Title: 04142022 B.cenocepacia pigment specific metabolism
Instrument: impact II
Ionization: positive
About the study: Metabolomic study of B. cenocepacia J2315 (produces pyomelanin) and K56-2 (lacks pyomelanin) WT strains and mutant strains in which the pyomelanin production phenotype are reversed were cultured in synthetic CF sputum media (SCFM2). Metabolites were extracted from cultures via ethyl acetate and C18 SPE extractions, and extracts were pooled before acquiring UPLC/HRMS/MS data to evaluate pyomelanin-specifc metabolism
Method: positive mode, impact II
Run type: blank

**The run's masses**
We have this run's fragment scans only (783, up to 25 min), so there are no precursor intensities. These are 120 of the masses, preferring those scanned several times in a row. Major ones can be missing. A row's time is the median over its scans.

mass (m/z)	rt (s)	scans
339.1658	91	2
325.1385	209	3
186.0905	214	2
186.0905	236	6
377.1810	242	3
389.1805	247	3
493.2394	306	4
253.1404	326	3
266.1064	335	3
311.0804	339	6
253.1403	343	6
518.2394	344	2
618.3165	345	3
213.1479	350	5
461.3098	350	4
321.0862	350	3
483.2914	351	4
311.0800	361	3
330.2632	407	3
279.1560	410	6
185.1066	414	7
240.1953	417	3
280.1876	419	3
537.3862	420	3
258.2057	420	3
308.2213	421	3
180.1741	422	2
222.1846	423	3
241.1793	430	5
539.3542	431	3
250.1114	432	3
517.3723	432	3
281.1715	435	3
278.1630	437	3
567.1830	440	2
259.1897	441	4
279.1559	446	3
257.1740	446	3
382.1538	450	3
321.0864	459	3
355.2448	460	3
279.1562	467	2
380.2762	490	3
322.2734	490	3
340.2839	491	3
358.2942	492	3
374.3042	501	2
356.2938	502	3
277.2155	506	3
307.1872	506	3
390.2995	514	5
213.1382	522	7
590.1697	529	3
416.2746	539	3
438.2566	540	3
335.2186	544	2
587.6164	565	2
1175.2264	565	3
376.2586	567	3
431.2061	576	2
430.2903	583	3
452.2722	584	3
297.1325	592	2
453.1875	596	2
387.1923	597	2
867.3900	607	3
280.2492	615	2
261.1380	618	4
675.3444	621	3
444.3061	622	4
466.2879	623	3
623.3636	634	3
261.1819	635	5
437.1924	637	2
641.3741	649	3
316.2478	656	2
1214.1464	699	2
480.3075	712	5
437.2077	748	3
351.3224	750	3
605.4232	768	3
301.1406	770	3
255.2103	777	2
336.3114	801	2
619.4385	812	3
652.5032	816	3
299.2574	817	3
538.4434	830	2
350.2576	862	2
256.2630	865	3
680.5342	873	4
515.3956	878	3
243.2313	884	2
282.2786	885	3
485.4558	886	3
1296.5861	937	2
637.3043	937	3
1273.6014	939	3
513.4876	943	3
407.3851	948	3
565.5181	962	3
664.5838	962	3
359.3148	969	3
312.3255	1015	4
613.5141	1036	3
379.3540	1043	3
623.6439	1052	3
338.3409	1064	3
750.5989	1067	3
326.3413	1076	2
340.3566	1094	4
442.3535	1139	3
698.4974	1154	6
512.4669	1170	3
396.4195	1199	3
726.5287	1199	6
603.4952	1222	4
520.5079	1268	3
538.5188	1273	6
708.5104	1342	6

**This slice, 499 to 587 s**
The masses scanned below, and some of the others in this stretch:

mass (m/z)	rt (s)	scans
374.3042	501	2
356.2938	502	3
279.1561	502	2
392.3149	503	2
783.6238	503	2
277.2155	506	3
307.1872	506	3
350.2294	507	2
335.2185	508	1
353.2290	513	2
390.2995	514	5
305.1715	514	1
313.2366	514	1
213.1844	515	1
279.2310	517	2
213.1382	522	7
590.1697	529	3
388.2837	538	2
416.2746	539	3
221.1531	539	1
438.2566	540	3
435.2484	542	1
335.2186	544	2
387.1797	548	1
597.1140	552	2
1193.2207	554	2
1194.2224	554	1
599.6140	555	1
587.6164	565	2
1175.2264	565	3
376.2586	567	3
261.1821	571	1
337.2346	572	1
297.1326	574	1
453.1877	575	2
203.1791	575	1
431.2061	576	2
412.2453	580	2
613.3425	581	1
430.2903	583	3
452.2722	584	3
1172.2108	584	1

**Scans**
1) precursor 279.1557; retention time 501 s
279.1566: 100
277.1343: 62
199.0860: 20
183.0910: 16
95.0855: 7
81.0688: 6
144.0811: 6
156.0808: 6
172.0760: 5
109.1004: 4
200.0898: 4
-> Best ion formula, uncertain: C14H24NaO4+. A better scan would help confirm this.

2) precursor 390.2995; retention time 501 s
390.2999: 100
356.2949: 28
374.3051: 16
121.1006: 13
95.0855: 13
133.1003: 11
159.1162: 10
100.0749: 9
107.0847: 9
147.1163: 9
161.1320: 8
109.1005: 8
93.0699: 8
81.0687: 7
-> The ion is C24H40NO3+. Likely class: Steroids and steroid derivatives.
Peaks: 81.0687 = C6H9+; 93.0699 = C7H9+; 95.0855 = C7H11+; 100.0749 = C5H10NO+; 107.0847 = C8H11+; 109.1005 = C8H13+; 121.1006 = C9H13+; 133.1003 = C10H13+; 147.1163 = C11H15+; 159.1162 = C12H15+; 161.1320 = C12H17+; 390.2999 = C24H40NO3+ (precursor)

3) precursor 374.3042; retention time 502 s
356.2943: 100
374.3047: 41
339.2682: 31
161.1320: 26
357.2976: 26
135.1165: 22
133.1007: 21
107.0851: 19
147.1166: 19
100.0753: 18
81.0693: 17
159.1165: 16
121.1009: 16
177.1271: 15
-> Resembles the [M+H-H2O]+ spectrum of ChenoDeoxyCholic acid (CC(CCC(=O)O)C1CCC2C3C(O)CC4CC(O)CCC4(C)C3CCC12C, m/z 375.2894); the precursor differs by +HN -O. That gives C24H40NO2+. Probably O replaced by NH (such as acid to amide); the site is not known. The link is tentative.
Peaks: 81.0693 = C6H9+; 100.0753 = C5H10NO+; 107.0851 = C8H11+; 121.1009 = C9H13+; 133.1007 = C10H13+; 135.1165 = C10H15+; 147.1166 = C11H15+; 159.1165 = C12H15+; 161.1320 = C12H17+; 177.1271 = C12H17O+ (loss of C12H23NO); 339.2682 = C24H35O+ (loss of H2O + NH3); 356.2943 = C24H38NO+ (loss of H2O); 374.3047 = C24H40NO2+ (precursor)

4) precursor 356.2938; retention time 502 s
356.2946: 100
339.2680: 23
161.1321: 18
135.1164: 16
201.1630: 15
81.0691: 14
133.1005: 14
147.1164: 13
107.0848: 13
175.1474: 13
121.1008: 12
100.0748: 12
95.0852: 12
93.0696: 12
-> The ion is C24H38NO+.
Peaks: 81.0691 = C6H9+; 93.0696 = C7H9+; 95.0852 = C7H11+; 100.0748 = C5H10NO+; 107.0848 = C8H11+; 121.1008 = C9H13+; 133.1005 = C10H13+; 135.1164 = C10H15+; 147.1164 = C11H15+; 161.1321 = C12H17+ (loss of C12H21NO); 175.1474 = C13H19+ (loss of C11H19NO); 201.1630 = C15H21+ (loss of C9H17NO); 339.2680 = C24H35O+ (loss of NH3); 356.2946 = C24H38NO+ (precursor)

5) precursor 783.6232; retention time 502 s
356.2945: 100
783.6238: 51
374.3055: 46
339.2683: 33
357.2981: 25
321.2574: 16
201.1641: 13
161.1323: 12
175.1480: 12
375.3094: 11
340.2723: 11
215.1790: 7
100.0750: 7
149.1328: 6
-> The ion is C48H83N2O6+. Likely class: Steroids and steroid derivatives.
Peaks: 100.0750 = C5H10NO+; 149.1328 = C11H17+; 161.1323 = C12H17+; 175.1480 = C13H19+; 215.1790 = C16H23+; 321.2574 = C24H33+; 339.2683 = C24H35O+; 356.2945 = C24H38NO+; 374.3055 = C24H40NO2+; 783.6238 = C48H83N2O6+ (precursor)

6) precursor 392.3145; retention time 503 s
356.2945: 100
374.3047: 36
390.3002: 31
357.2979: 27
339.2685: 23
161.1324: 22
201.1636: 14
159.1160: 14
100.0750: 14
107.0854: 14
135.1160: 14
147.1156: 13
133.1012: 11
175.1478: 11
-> C24H42NO3+; most likely C24H41NO3 as [M+H]+. No structure assigned.
Peaks: 100.0750 = C5H10NO+; 107.0854 = C8H11+; 133.1012 = C10H13+; 135.1160 = C10H15+; 147.1156 = C11H15+; 159.1160 = C12H15+; 161.1324 = C12H17+; 175.1478 = C13H19+; 201.1636 = C15H21+ (loss of C9H21NO3); 339.2685 = C24H35O+ (loss of 2 H2O + NH3); 356.2945 = C24H38NO+ (loss of 2 H2O); 374.3047 = C24H40NO2+ (loss of H2O)
Chance of each structure for C24H41NO3 [M+H]+: CC(CCC(N)=O)C1CCC2C3C(O)CC4CC(O)CCC4(C)C3CCC12C: 16%; CC(CCC(N)=O)C1CCC2C3CC(O)C4CC(O)CCC4(C)C3CCC12C (in silico): 11%; CC(CCC(N)=O)C1CCC2C3CCC4CC(O)CCC4(C)C3CC(O)C12C: 8%; not listed: 65%

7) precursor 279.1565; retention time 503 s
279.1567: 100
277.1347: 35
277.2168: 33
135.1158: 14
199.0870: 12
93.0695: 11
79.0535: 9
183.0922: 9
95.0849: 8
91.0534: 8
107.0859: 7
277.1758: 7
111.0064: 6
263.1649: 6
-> Best ion formula, uncertain: C14H24NaO4+.

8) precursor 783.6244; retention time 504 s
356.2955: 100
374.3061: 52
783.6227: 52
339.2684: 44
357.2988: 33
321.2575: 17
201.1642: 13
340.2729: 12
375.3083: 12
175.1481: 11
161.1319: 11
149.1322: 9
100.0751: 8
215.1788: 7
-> Comes out with scan 6, and the two masses fit one molecule, C24H41NO3, as [M+H]+ there and [2M+H]+ here. The ion is then C48H83N2O6+.

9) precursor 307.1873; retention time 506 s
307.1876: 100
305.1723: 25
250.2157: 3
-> Best ion formula, uncertain: C16H28NaO4+.

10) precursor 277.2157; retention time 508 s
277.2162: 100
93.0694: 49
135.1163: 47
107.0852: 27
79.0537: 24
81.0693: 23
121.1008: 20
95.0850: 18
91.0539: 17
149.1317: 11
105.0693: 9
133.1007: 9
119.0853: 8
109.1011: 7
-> The ion is C18H29O2+. Likely class: Fatty Acyls.
Peaks: 79.0537 = C6H7+ (loss of C12H22O2); 81.0693 = C6H9+ (loss of C12H20O2); 91.0539 = C7H7+ (loss of C11H22O2); 93.0694 = C7H9+ (loss of C11H20O2); 95.0850 = C7H11+ (loss of C11H18O2); 105.0693 = C8H9+ (loss of C10H20O2); 107.0852 = C8H11+ (loss of C10H18O2); 109.1011 = C8H13+ (loss of C10H16O2); 119.0853 = C9H11+ (loss of C9H18O2); 121.1008 = C9H13+ (loss of C9H16O2); 133.1007 = C10H13+ (loss of C8H16O2); 135.1163 = C10H15+ (loss of C8H14O2); 149.1317 = C11H17+ (loss of C7H12O2); 277.2162 = C18H29O2+ (precursor)

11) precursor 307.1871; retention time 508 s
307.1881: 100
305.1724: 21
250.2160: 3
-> Best ion formula, uncertain: C16H28NaO4+.

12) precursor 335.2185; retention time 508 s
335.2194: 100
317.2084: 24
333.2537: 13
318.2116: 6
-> The ion is C18H32NaO4+.
Peaks: 317.2084 = C18H30NaO3+ (loss of H2O); 335.2194 = C18H32NaO4+ (precursor)

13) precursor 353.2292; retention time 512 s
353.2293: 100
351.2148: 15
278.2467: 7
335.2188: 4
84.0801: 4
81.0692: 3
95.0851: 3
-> Losses from the precursor: H2O to 335.2188. Fragments with one fitting formula: 95.0851 C7H11+, 84.0801 C5H10N+, 81.0692 C6H9+. Possible markers: 84.0801 (lysine or pipecolate immonium).

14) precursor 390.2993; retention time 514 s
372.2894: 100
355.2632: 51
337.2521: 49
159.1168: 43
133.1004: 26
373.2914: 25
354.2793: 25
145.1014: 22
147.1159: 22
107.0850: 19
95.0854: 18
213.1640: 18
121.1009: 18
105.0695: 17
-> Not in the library, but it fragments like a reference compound (CC(CCC(=O)O)C1CCC2C3CC(=O)C4CC(O)CCC4(C)C3CCC12C) offset by -0.9840 = +HN -O. Ion C24H40NO3+, neutral C24H39NO3. The scaffold is a hypothesis.
Peaks: 95.0854 = C7H11+; 105.0695 = C8H9+; 107.0850 = C8H11+; 121.1009 = C9H13+; 133.1004 = C10H13+; 145.1014 = C11H13+; 147.1159 = C11H15+; 159.1168 = C12H15+; 213.1640 = C16H21+ (loss of C8H19NO3); 337.2521 = C24H33O+ (loss of 2 H2O + NH3); 354.2793 = C24H36NO+ (loss of 2 H2O); 355.2632 = C24H35O2+ (loss of H2O + NH3); 372.2894 = C24H38NO2+ (loss of H2O)

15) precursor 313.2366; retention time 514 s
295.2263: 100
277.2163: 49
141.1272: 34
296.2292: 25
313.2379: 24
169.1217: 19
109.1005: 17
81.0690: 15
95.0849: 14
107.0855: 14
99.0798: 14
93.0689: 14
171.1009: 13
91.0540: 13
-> The ion is C18H33O4+.
Peaks: 81.0690 = C6H9+; 91.0540 = C7H7+; 93.0689 = C7H9+; 95.0849 = C7H11+; 99.0798 = C6H11O+; 107.0855 = C8H11+; 109.1005 = C8H13+; 141.1272 = C9H17O+ (loss of C9H16O3); 169.1217 = C10H17O2+ (loss of C8H16O2); 171.1009 = C9H15O3+ (loss of C9H18O); 277.2163 = C18H29O2+ (loss of 2 H2O); 295.2263 = C18H31O3+ (loss of H2O); 313.2379 = C18H33O4+ (precursor)

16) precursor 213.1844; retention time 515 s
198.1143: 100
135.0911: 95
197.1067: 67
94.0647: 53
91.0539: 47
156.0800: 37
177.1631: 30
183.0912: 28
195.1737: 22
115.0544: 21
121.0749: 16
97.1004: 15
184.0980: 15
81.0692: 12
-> C13H25O2+; most likely C13H24O2 as [M+H]+. No structure assigned.

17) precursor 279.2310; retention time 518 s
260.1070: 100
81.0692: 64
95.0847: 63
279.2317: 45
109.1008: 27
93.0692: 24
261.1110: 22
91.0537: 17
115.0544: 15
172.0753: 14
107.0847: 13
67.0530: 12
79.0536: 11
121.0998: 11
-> The ion is C18H31O2+.
Peaks: 79.0536 = C6H7+; 81.0692 = C6H9+ (loss of C12H22O2); 91.0537 = C7H7+ (loss of C11H24O2); 93.0692 = C7H9+ (loss of C11H22O2); 95.0847 = C7H11+ (loss of C11H20O2); 107.0847 = C8H11+ (loss of C10H20O2); 109.1008 = C8H13+ (loss of C10H18O2); 115.0544 = C9H7+; 121.0998 = C9H13+ (loss of C9H18O2); 279.2317 = C18H31O2+ (precursor)

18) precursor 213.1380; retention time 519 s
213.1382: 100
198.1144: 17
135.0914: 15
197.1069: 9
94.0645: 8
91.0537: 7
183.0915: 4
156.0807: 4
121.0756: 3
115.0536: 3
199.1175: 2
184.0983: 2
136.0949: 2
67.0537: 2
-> C14H17N2+; most likely C14H16N2 as [M+H]+. No structure assigned. Likely class: Diazines.
Peaks: 67.0537 = C5H7+ (loss of C9H10N2); 91.0537 = C7H7+ (loss of C7H10N2); 94.0645 = C6H8N+ (loss of C8H9N); 115.0536 = C9H7+ (loss of C5H10N2); 121.0756 = C7H9N2+ (loss of C7H8); 135.0914 = C8H11N2+ (loss of C6H6); 156.0807 = C11H10N+ (loss of C3H7N); 183.0915 = C12H11N2+ (loss of C2H6); 184.0983 = C12H12N2+•; 197.1069 = C13H13N2+ (loss of CH4); 198.1144 = C13H14N2+•; 213.1382 = C14H17N2+ (precursor)

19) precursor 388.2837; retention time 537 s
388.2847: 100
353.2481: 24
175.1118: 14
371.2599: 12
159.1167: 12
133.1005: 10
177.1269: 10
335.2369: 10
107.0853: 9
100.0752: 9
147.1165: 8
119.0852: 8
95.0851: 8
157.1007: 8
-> C24H38NO3+; most likely C24H37NO3 as [M+H]+. No structure assigned. Likely class: Steroids and steroid derivatives.
Peaks: 95.0851 = C7H11+; 100.0752 = C5H10NO+; 107.0853 = C8H11+; 119.0852 = C9H11+; 133.1005 = C10H13+; 147.1165 = C11H15+; 157.1007 = C12H13+; 159.1167 = C12H15+; 175.1118 = C12H15O+; 177.1269 = C12H17O+; 335.2369 = C24H31O+ (loss of 2 H2O + NH3); 388.2847 = C24H38NO3+ (precursor)
Chance of each structure for C24H37NO3 [M+H]+: CC(CCC(N)=O)C1CCC2C3CC(=O)C4CC(=O)CCC4(C)C3CCC12C (in silico): 8%; CC(CCC(N)=O)C1CCC2C3C(=O)CC4CC(=O)CCC4(C)C3CCC12C (in silico): 7%; not listed: 85%

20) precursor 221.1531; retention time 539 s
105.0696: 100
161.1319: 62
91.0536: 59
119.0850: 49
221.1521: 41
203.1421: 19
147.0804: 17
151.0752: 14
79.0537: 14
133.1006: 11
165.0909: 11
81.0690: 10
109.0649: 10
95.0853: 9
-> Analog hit: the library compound | CC(=CCCC1(C)C2CCC(C2)C1(C)O)C(=O)O | [M+H-H2O]+ | delta -14.0157 | -CH2. That gives C14H21O2+. The scaffold is a hypothesis.
Peaks: 79.0537 = C6H7+ (loss of C8H14O2); 81.0690 = C6H9+ (loss of C8H12O2); 91.0536 = C7H7+ (loss of C7H14O2); 95.0853 = C7H11+ (loss of C7H10O2); 105.0696 = C8H9+ (loss of C6H12O2); 109.0649 = C7H9O+ (loss of C7H12O); 119.0850 = C9H11+ (loss of C5H10O2); 133.1006 = C10H13+ (loss of C4H8O2); 147.0804 = C10H11O+ (loss of C4H10O); 151.0752 = C9H11O2+ (loss of C5H10); 161.1319 = C12H17+ (loss of C2H4O2); 165.0909 = C10H13O2+ (loss of C4H8); 203.1421 = C14H19O+ (loss of H2O); 221.1521 = C14H21O2+ (precursor)

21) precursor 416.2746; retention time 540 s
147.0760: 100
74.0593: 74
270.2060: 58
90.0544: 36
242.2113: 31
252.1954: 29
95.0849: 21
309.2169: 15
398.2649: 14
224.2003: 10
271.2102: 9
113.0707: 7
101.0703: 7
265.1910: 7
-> C20H38N3O6+; most likely C20H37N3O6 as [M+H]+. No structure assigned. Likely class: Carboxylic acids and derivatives.
Peaks: 74.0593 = C3H8NO+; 90.0544 = C3H8NO2+; 95.0849 = C7H11+; 101.0703 = C4H9N2O+; 113.0707 = C5H9N2O+; 147.0760 = C5H11N2O3+; 224.2003 = C14H26NO+ (loss of C6H12N2O5); 242.2113 = C14H28NO2+ (loss of C6H10N2O4); 252.1954 = C15H26NO2+ (loss of C5H12N2O4); 265.1910 = C15H25N2O2+ (loss of C5H13NO4); 270.2060 = C15H28NO3+ (loss of C5H10N2O3); 309.2169 = C17H29N2O3+ (loss of C3H9NO3); 398.2649 = C20H36N3O5+ (loss of H2O)

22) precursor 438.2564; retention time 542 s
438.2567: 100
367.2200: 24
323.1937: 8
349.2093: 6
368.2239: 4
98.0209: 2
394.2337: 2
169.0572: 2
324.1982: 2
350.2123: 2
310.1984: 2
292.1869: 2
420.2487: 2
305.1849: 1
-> Elutes with scan 21, and together they fit one molecule, C20H37N3O6, as [M+H]+ there and [M+Na]+ here. That would make the ion C20H37N3NaO6+.
Peaks: 98.0209 = C2H5NNaO2+; 169.0572 = C5H10N2NaO3+; 305.1849 = C17H25N2O3+; 310.1984 = C15H29NNaO4+ (loss of C5H8N2O2); 323.1937 = C15H28N2NaO4+ (loss of C5H9NO2); 349.2093 = C17H30N2NaO4+ (loss of C3H7NO2); 438.2567 = C20H37N3NaO6+ (precursor)

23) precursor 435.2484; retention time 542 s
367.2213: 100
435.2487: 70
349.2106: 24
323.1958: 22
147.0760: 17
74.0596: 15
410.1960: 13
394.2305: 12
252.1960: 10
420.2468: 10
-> Fragments with one fitting formula: 147.0760 C5H11N2O3+, 74.0596 C3H8NO+. Tentative formulas, best first: C23H35N2O6+, score 0.46.

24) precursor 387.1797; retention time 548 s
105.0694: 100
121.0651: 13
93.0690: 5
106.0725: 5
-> [M+H]+ of C22H26O6; best candidate, uncertain: Cc1ccc(C2OC3COC(c4ccc(C)cc4)OC3C(C(O)CO)O2)cc1.
Peaks: 93.0690 = C7H9+; 105.0694 = C8H9+; 121.0651 = C8H9O+
Chance of each structure for C22H26O6 [M+H]+: Cc1ccc(C2OC3COC(c4ccc(C)cc4)OC3C(C(O)CO)O2)cc1: 51%; Cc1ccc(C2OCC(C3OC(c4ccc(C)cc4)OC3C(O)CO)O2)cc1: 5%; Cc1ccc(C2OCC(C(O)C(O)C3COC(c4ccc(C)cc4)O3)O2)cc1: 4%; not listed: 40%

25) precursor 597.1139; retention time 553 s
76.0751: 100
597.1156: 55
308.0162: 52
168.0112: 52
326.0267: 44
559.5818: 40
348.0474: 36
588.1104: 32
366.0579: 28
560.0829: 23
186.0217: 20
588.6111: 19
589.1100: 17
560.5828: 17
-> Level 4: C18H19F3N8O12 | [M+H]+.
Peaks: 76.0751 = C3H10NO+; 560.0829 = C18H15F3N8O10+•; 597.1156 = C18H20F3N8O12+ (precursor)

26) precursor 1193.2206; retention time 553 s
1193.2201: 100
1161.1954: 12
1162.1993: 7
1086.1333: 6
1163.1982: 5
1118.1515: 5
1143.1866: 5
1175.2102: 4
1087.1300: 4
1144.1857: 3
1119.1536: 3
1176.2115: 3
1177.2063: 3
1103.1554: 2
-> Losses from the precursor: H2O to 1175.2102, CH4O to 1161.1954.

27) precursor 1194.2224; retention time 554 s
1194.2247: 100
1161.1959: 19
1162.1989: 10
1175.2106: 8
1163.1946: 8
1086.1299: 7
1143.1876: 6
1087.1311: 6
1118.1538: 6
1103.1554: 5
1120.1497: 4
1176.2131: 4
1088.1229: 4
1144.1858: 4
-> Losses from the precursor: H2O to 1176.2131, C3H9NO2 to 1103.1554.

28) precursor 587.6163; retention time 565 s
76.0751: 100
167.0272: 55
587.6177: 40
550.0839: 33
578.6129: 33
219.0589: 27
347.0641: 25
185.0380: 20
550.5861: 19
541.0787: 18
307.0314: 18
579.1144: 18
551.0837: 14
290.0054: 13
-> Fragments with one fitting formula: 76.0751 C3H10NO+.

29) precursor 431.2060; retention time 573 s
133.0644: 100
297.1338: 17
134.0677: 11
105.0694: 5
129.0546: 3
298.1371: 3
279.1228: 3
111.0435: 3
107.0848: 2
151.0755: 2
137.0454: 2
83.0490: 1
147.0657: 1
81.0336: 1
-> C24H31O7+; most likely C24H30O7 as [M+H]+. No structure assigned. Likely class: Benzene and substituted derivatives.
Peaks: 105.0694 = C8H9+; 133.0644 = C9H9O+

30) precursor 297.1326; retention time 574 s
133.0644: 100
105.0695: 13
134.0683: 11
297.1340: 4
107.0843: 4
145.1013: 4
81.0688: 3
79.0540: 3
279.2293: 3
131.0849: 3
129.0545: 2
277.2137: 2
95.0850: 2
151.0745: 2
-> C15H21O6+; most likely C15H20O6 as [M+H]+. No structure assigned.
Peaks: 105.0695 = C8H9+ (loss of C7H12O6); 107.0843 = C8H11+ (loss of C7H10O6); 133.0644 = C9H9O+ (loss of C6H12O5); 297.1340 = C15H21O6+ (precursor)

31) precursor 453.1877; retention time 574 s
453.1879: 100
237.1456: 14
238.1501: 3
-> Comes out with scan 29, and the two masses fit one molecule, C24H30O7, as [M+H]+ there and [M+Na]+ here. So this ion is probably C24H30NaO7+.
Peaks: 237.1456 = C12H22NaO3+; 453.1879 = C24H30NaO7+ (precursor)

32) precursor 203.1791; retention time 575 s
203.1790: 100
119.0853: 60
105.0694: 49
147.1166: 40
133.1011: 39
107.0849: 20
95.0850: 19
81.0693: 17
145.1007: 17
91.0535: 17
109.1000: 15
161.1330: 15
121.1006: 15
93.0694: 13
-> The ion is C15H23+.
Peaks: 81.0693 = C6H9+ (loss of C9H14); 91.0535 = C7H7+ (loss of C8H16); 93.0694 = C7H9+ (loss of C8H14); 95.0850 = C7H11+ (loss of C8H12); 105.0694 = C8H9+ (loss of C7H14); 107.0849 = C8H11+ (loss of C7H12); 109.1000 = C8H13+ (loss of C7H10); 119.0853 = C9H11+ (loss of C6H12); 121.1006 = C9H13+ (loss of C6H10); 133.1011 = C10H13+ (loss of C5H10); 145.1007 = C11H13+ (loss of C4H10); 147.1166 = C11H15+ (loss of C4H8); 203.1790 = C15H23+ (precursor)

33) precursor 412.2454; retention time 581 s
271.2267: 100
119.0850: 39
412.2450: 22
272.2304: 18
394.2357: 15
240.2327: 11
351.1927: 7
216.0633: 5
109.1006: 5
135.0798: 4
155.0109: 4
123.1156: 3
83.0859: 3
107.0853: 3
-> Lipid: LPE 13:0 (C18H38NO7P, [M+H]+).
Peaks: 109.1006 = C8H13+; 119.0850 = C9H11+; 135.0798 = C9H11O+; 216.0633 = C5H15NO6P+ (loss of C13H24O); 271.2267 = C16H31O3+ (loss of C2H8NO4P); 351.1927 = C16H32O6P+ (loss of C2H7NO); 412.2450 = C18H39NO7P+ (precursor)

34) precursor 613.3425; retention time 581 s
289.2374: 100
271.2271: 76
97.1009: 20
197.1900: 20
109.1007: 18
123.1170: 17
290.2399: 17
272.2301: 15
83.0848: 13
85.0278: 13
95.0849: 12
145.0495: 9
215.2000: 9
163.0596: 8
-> Best ion formula, uncertain: C28H53O14+.
Peaks: 83.0848 = C6H11+; 85.0278 = C4H5O2+; 95.0849 = C7H11+; 97.1009 = C7H13+; 109.1007 = C8H13+; 123.1170 = C9H15+; 145.0495 = C6H9O4+; 163.0596 = C6H11O5+; 197.1900 = C13H25O+; 215.2000 = C13H27O2+; 289.2374 = C16H33O4+

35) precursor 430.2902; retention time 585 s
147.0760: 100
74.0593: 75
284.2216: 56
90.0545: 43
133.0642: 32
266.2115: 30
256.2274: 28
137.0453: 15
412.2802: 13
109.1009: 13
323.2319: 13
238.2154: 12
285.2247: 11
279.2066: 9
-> C21H40N3O6+; most likely C21H39N3O6 as [M+H]+. No structure assigned. Likely class: Carboxylic acids and derivatives.
Peaks: 74.0593 = C3H8NO+; 90.0545 = C3H8NO2+; 109.1009 = C8H13+; 133.0642 = C9H9O+; 147.0760 = C5H11N2O3+; 238.2154 = C15H28NO+ (loss of C6H12N2O5); 266.2115 = C16H28NO2+ (loss of C5H12N2O4); 279.2066 = C16H27N2O2+ (loss of C5H13NO4); 284.2216 = C16H30NO3+ (loss of C5H10N2O3); 323.2319 = C18H31N2O3+ (loss of C3H9NO3); 412.2802 = C21H38N3O5+ (loss of H2O)
Chance of each structure for C21H39N3O6 [M+H]+: CCCCCCCCCCCC(=O)NC(C(=O)NCC(=O)NC(C)C(=O)O)C(C)O (in silico): 16%; not listed: 84%

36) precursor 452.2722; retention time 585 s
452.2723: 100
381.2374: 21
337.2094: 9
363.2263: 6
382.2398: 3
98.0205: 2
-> Elutes with scan 35, and the two masses fit one molecule, C21H39N3O6, as [M+H]+ there and [M+Na]+ here. The ion is then C21H39N3NaO6+.
Peaks: 98.0205 = C2H5NNaO2+; 337.2094 = C16H30N2NaO4+ (loss of C5H9NO2); 363.2263 = C20H31N2O4+; 381.2374 = C20H33N2O5+; 452.2723 = C21H39N3NaO6+ (precursor)

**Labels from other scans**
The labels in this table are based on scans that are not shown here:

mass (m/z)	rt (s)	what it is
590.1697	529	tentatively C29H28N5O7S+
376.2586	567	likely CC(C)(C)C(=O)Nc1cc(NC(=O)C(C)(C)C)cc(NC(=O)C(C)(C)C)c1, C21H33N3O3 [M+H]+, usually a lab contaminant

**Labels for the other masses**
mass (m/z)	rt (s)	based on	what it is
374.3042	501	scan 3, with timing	probably [M+H-H2O]+ of the molecule that gives 392.3149 (C24H41NO3)
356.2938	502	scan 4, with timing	probably [M+H-2H2O]+ of the molecule that gives 392.3149 (C24H41NO3)
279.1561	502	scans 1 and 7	tentatively C14H24NaO4+
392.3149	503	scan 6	probably C24H41NO3 [M+H]+
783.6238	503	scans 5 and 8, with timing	probably [2M+H]+ of the molecule that gives 392.3149 (C24H41NO3)
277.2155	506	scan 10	C18H29O2+
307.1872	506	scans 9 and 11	tentatively C16H28NaO4+
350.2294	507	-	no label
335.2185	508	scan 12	C18H32NaO4+
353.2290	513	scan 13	no label
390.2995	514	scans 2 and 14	C24H40NO3+
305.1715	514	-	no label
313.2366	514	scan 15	C18H33O4+
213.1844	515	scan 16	probably C13H24O2 [M+H]+
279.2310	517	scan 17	C18H31O2+
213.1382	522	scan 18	probably C14H16N2 [M+H]+
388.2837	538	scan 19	probably C24H37NO3 [M+H]+
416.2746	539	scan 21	probably C20H37N3O6 [M+H]+
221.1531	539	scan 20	C14H21O2+
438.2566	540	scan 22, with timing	probably [M+Na]+ of the molecule that gives 416.2746 (C20H37N3O6)
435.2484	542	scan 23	no label
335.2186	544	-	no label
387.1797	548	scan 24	tentatively Cc1ccc(C2OC3COC(c4ccc(C)cc4)OC3C(C(O)CO)O2)cc1, C22H26O6 [M+H]+
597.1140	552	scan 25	probably C18H19F3N8O12 [M+H]+
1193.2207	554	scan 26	no label
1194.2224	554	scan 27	no label
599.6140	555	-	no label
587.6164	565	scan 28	no label
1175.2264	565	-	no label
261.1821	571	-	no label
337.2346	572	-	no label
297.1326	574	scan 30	probably C15H20O6 [M+H]+
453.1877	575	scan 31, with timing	probably [M+Na]+ of the molecule that gives 431.2061 (C24H30O7)
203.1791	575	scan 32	C15H23+
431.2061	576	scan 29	probably C24H30O7 [M+H]+
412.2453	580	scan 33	LPE 13:0, C18H38NO7P [M+H]+
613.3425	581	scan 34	tentatively C28H53O14+
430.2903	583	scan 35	probably C21H39N3O6 [M+H]+
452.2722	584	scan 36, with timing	probably [M+Na]+ of the molecule that gives 430.2903 (C21H39N3O6)
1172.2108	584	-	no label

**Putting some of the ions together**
- At 503 s, 4 masses probably come from one molecule, C24H41NO3: 392.3149 [M+H]+, 374.3042 [M+H-H2O]+, 356.2938 [M+H-2H2O]+ and 783.6238 [2M+H]+.
- At 539 s, 2 masses probably come from one molecule, C20H37N3O6: 416.2746 [M+H]+ and 438.2566 [M+Na]+.
- At 576 s, 2 masses probably come from one molecule, C24H30O7: 431.2061 [M+H]+ and 453.1877 [M+Na]+.
- At 583 s, 2 masses probably come from one molecule, C21H39N3O6: 430.2903 [M+H]+ and 452.2722 [M+Na]+.